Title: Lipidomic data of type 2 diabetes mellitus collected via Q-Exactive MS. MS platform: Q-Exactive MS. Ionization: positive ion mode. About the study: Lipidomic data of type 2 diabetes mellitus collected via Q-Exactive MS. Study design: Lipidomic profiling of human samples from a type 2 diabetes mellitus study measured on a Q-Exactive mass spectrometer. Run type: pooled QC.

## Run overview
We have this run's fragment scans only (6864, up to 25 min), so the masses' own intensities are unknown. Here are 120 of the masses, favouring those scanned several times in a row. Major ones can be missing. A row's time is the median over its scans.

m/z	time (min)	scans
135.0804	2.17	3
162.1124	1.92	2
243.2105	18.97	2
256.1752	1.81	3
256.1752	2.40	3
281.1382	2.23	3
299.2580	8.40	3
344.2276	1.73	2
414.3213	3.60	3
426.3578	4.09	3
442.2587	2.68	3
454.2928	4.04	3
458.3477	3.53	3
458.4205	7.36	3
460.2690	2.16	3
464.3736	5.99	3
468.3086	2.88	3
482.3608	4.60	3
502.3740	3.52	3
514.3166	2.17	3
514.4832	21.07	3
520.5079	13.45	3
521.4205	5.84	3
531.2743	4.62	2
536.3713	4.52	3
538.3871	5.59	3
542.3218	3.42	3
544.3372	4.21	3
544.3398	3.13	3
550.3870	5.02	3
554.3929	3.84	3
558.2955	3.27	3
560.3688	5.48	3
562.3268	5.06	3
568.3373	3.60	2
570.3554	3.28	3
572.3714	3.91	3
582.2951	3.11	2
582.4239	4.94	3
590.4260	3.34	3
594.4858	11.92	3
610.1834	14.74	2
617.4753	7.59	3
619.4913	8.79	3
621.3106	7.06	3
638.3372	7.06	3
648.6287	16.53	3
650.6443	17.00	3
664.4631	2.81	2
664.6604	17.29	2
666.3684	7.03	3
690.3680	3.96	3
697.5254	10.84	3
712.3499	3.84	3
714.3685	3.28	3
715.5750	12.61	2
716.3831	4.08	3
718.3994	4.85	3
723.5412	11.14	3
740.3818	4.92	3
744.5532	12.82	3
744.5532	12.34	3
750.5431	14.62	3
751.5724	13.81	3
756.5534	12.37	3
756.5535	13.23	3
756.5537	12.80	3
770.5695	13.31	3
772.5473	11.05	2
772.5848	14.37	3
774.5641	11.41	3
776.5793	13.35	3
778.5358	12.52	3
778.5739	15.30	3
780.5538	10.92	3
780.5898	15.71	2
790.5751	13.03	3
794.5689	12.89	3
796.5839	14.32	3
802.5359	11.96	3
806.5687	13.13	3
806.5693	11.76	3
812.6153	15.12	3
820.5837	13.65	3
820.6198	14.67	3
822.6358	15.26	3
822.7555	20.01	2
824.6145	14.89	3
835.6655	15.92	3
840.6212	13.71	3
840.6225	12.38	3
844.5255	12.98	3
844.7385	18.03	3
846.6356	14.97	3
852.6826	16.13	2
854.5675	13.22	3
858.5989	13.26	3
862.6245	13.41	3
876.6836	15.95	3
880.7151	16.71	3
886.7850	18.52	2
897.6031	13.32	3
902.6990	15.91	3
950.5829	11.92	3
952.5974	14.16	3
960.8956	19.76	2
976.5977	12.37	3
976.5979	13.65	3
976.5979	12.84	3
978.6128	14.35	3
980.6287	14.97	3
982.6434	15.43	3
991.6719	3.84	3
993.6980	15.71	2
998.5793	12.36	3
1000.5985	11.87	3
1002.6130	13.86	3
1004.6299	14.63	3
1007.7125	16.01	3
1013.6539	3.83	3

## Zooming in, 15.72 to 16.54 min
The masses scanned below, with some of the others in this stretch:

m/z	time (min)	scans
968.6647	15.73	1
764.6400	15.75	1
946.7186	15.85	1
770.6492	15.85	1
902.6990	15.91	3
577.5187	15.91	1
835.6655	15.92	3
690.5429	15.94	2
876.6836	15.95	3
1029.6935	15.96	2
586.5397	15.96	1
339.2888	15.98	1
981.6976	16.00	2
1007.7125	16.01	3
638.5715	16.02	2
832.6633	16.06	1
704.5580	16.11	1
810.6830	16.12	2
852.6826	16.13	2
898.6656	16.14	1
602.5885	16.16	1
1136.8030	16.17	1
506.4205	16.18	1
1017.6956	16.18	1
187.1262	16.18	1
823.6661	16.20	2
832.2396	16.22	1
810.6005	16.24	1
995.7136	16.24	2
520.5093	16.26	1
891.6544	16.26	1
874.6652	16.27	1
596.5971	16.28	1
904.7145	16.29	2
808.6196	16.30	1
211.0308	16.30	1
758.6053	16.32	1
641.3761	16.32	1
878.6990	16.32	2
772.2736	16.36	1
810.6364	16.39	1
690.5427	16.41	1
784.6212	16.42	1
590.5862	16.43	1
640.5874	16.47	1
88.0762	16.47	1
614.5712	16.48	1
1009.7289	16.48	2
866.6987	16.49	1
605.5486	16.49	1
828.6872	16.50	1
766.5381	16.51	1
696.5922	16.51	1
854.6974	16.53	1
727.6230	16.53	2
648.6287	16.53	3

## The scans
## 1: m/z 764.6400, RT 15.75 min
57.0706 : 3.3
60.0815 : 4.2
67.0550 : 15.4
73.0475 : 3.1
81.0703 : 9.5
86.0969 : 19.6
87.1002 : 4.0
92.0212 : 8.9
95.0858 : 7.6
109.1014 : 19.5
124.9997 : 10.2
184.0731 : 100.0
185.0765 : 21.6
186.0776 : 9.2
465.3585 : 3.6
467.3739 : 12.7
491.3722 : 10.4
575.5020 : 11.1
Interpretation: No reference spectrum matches. Formula: undetermined. Small ions: 109.1014 C8H13+, 95.0858 C7H11+, 86.0969 C5H12N+, 81.0703 C6H9+, 67.0550 C5H7+.

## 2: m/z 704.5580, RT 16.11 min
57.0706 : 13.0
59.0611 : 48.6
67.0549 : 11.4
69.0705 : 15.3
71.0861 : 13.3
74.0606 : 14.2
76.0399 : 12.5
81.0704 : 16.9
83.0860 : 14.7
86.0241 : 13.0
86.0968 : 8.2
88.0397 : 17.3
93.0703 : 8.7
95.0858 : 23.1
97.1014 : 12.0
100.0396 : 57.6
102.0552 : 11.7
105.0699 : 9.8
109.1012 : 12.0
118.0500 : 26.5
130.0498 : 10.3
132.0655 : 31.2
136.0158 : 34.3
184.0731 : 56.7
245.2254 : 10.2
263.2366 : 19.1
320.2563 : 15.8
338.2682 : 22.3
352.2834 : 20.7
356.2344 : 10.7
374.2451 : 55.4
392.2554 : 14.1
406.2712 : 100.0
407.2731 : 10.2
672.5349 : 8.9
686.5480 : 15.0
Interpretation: ether phosphatidylcholine; PC O-31:1; C39H78NO7P; [M+H]+.

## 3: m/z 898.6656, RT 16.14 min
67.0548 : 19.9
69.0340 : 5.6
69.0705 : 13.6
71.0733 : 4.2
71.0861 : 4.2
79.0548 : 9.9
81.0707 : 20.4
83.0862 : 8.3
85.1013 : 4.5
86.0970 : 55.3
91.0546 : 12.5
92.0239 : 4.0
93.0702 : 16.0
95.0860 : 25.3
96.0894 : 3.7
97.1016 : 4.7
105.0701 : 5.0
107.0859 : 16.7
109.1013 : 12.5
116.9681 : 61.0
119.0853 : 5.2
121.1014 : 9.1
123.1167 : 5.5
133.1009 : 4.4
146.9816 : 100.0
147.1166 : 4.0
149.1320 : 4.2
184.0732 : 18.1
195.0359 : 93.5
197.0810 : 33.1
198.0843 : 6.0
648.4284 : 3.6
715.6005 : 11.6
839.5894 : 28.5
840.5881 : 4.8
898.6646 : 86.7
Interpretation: Probably PC O-44:6, C52H94NO7P, as [M+Na]+. Another ion of the same compound would help confirm this. (p = 0.87)

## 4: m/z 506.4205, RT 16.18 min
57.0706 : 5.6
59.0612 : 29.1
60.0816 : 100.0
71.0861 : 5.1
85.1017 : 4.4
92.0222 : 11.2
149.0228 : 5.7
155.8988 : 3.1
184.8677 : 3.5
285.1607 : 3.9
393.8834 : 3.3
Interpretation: Tentative composition C31H56NO4+. This spectrum alone may not be enough to confirm it. (p = 0.63)

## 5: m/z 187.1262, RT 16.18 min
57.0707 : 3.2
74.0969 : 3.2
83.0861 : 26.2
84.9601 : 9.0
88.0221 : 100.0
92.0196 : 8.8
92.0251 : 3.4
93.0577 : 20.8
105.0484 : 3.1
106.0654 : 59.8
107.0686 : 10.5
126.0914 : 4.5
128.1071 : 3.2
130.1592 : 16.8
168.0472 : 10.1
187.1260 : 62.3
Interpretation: Tentatively 3-cyclohexyl-1,1-dimethylthiourea, CN(C)C(=S)NC1CCCCC1 or a related isomer (C9H18N2S, [M+H]+). (p = 0.52).
Ranked candidates for C9H18N2S [M+H]+:
  36% 3-cyclohexyl-1,1-dimethylthiourea, CN(C)C(=S)NC1CCCCC1
  64% other

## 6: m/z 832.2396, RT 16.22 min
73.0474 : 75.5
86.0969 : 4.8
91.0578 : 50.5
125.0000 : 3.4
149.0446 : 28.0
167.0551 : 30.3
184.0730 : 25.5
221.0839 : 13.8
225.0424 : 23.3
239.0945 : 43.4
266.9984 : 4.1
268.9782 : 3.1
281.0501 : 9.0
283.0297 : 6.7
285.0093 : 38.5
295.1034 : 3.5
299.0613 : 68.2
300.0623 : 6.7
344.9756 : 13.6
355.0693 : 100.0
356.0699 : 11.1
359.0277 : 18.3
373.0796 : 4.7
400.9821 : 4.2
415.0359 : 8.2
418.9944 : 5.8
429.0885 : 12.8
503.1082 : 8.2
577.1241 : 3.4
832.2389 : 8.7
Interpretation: Likely siloxane background ion. (p = 0.95)

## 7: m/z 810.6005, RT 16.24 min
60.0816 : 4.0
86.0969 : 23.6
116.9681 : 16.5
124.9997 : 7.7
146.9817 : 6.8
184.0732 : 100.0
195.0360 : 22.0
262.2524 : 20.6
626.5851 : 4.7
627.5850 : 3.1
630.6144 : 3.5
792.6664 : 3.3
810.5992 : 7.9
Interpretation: Lipid PC 38:4 (C46H84NO8P, [M+H]+); chains and positions are not fixed. (p = 0.92)

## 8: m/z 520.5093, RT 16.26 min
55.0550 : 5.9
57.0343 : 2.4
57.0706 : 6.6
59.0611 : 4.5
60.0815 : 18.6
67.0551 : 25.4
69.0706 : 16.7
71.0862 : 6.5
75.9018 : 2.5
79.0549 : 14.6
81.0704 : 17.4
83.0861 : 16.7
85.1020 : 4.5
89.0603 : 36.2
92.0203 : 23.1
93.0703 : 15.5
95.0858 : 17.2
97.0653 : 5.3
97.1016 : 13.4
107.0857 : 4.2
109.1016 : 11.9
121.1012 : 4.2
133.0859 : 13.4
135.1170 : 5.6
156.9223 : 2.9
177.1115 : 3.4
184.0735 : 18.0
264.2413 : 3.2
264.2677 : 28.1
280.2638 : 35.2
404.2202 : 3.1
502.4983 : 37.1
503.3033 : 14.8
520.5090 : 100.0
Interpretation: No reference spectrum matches. Formula: undetermined. Small ions: 95.0858 C7H11+, 89.0603 C4H9O2+, 83.0861 C6H11+, 81.0704 C6H9+, 60.0815 C3H10N+. Commonly read as 89.0603 (polyethylene glycol unit), though other structures fit.

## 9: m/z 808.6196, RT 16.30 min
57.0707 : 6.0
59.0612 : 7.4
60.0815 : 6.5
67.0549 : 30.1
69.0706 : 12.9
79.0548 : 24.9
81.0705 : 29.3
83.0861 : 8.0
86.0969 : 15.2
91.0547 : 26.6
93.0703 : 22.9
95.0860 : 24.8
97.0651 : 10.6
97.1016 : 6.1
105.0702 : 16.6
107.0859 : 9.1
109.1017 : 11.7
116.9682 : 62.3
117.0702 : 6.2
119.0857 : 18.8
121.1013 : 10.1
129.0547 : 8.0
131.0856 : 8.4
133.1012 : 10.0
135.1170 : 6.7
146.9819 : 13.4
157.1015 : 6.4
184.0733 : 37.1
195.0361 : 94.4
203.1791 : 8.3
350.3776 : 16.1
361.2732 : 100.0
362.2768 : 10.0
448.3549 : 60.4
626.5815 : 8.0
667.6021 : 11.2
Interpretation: Composition C47H87NO7P+; not identified further. (p = 0.93) Likely class: Glycerophospholipids.

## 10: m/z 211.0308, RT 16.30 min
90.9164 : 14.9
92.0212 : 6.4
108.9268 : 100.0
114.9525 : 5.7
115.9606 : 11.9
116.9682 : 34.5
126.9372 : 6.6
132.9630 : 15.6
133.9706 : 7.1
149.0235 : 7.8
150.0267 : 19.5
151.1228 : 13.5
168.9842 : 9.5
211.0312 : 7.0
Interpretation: Likely inorganic or metal-containing ion. (p = 0.80)

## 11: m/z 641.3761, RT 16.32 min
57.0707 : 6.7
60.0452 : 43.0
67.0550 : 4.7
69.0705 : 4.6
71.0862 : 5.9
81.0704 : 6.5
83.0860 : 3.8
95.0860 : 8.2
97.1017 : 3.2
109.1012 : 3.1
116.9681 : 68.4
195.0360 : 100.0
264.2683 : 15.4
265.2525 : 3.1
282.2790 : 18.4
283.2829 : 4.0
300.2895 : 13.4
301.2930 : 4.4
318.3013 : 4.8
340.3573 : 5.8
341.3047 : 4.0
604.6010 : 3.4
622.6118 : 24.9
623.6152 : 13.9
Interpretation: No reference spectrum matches. Formula: undetermined. Small ions: 95.0860 C7H11+, 81.0704 C6H9+, 71.0862 C5H11+.

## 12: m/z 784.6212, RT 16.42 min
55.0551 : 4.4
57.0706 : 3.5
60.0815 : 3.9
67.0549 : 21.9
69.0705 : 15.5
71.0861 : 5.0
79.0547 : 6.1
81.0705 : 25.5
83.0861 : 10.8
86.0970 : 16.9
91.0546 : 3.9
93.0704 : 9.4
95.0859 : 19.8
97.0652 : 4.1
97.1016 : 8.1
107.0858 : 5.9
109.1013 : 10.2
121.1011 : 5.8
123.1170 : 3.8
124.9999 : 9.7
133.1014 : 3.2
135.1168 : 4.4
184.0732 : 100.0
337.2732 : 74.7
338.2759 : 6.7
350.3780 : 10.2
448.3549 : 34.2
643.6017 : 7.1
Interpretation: Composition C45H87NO7P+; not identified further. (p = 0.95) Likely class: Glycerophospholipids.

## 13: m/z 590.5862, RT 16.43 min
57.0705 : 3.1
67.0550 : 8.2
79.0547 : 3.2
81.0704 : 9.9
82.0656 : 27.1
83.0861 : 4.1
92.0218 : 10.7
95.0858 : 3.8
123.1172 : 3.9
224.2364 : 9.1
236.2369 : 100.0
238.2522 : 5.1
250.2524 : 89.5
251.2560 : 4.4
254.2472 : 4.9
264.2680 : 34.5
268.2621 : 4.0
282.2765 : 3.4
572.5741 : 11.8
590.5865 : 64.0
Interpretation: Tentative composition C39H76NO2+. Another ion of the same compound would help confirm this.

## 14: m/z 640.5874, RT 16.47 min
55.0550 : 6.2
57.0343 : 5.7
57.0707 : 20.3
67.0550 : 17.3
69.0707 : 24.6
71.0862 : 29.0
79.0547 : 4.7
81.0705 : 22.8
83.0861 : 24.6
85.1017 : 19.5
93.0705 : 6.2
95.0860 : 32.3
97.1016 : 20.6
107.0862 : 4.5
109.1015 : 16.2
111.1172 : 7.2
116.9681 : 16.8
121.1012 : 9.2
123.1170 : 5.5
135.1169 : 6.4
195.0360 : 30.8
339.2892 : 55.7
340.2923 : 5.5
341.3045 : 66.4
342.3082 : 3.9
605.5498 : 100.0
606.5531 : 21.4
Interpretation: diacylglycerol; DG 18:0_18:1; C39H74O5; [M+NH4]+.

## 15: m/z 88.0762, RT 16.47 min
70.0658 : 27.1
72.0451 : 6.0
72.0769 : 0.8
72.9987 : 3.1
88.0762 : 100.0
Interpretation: Composition C4H10NO+; not identified further. (p = 0.92).
Ranked candidates:
  28% Diethanolamine, OCCNCCO as [M+H-H2O]+
  5% 1,2-dimethylaziridin-2-ol, CN1CC1(C)O as [M+H]+
  4% 2-(1-Aziridinyl)ethanol, OCCN1CC1 as [M+H]+
  63% other

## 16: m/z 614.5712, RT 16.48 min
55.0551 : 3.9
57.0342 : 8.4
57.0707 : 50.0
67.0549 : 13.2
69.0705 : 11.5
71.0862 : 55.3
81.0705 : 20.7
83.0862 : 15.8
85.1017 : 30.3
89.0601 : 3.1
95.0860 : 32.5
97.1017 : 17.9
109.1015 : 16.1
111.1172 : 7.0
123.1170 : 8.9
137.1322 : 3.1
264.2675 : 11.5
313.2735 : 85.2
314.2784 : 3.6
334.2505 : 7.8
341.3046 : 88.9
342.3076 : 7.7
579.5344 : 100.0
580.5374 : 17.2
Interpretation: Level 3: DG 16:0_18:0 | C37H72O5 | [M+NH4]+.

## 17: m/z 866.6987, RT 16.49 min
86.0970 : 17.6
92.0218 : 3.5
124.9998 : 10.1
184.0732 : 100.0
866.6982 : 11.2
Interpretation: Level 4: C51H97NO7P+.

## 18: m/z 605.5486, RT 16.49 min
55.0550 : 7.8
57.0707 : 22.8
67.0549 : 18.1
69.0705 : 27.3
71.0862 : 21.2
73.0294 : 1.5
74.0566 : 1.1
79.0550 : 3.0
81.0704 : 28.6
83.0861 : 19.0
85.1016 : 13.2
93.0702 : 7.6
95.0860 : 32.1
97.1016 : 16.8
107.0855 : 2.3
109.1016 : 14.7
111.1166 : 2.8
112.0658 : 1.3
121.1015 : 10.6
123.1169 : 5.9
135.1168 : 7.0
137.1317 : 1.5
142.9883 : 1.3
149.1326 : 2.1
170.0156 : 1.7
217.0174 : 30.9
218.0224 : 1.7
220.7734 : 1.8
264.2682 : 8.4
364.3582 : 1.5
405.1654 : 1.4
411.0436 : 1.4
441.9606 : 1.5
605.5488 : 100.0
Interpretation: Appears at about the same time as scan 14, and the two masses fit one molecule, C39H74O5, as [M+NH4]+ there and [M+H-H2O]+ here. The ion is then C39H73O4+.

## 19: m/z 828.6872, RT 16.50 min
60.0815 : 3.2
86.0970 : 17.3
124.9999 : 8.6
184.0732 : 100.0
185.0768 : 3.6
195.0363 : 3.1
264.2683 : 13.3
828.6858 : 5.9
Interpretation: Lipid: PC O-40:2 (C48H94NO7P, [M+H]+).

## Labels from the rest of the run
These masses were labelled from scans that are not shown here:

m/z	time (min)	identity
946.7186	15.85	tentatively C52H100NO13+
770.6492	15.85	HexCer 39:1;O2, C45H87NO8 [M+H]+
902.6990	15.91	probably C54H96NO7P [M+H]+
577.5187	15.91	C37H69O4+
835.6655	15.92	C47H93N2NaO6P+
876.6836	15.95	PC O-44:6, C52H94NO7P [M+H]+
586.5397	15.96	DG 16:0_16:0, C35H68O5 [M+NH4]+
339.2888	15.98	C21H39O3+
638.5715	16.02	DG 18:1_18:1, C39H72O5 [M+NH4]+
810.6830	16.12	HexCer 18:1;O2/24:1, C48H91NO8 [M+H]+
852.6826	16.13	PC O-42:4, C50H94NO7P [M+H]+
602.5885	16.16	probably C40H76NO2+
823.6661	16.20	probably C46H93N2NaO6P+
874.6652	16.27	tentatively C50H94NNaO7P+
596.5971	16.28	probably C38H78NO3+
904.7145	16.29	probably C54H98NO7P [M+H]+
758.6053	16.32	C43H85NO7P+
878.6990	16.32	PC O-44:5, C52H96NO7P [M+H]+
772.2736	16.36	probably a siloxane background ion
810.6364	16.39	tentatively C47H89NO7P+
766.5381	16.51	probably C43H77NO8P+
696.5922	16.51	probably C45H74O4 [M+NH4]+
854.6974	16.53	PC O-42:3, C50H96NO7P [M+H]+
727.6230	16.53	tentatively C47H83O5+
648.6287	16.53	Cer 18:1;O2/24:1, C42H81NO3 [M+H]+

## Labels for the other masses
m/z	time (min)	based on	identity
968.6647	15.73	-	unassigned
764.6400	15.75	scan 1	unassigned
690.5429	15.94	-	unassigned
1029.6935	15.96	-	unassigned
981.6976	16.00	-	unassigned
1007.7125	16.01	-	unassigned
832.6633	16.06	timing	probably [M+Na]+ of the molecule that gives 810.6830 (HexCer 18:1;O2/24:1)
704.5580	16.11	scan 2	PC O-31:1, C39H78NO7P [M+H]+
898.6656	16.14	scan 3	likely PC O-44:6, C52H94NO7P [M+Na]+
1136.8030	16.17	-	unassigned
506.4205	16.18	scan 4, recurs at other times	tentatively C31H56NO4+ (perhaps background, or a peak's tail)
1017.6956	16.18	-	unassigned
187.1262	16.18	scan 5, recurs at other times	tentatively 3-cyclohexyl-1,1-dimethylthiourea or an isomer, C9H18N2S [M+H]+ (perhaps background, or a peak's tail)
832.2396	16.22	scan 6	probably a siloxane background ion
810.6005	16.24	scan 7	PC 38:4, C46H84NO8P [M+H]+
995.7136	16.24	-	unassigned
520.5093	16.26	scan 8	unassigned
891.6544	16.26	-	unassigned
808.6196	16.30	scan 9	C47H87NO7P+
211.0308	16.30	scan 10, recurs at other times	probably an inorganic or metal-containing ion (perhaps background, or a peak's tail)
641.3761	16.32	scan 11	unassigned
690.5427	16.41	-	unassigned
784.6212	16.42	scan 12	C45H87NO7P+
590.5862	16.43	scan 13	tentatively C39H76NO2+
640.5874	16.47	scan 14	DG 18:0_18:1, C39H74O5 [M+NH4]+
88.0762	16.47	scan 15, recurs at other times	C4H10NO+ (perhaps background, or a peak's tail)
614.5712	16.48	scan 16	DG 16:0_18:0, C37H72O5 [M+NH4]+
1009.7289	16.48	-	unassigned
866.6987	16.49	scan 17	C51H97NO7P+
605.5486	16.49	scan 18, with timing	probably [M+H-H2O]+ of the molecule that gives 640.5874 (DG 18:0_18:1)
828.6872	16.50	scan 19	PC O-40:2, C48H94NO7P [M+H]+

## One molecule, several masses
- At 16.12 min, 2 masses probably come from one molecule, HexCer 18:1;O2/24:1 (C48H91NO8): 810.6830 [M+H]+ and 832.6633 [M+Na]+.
- At 16.47 min, 2 masses probably come from one molecule, DG 18:0_18:1 (C39H74O5): 640.5874 [M+NH4]+ and 605.5486 [M+H-H2O]+.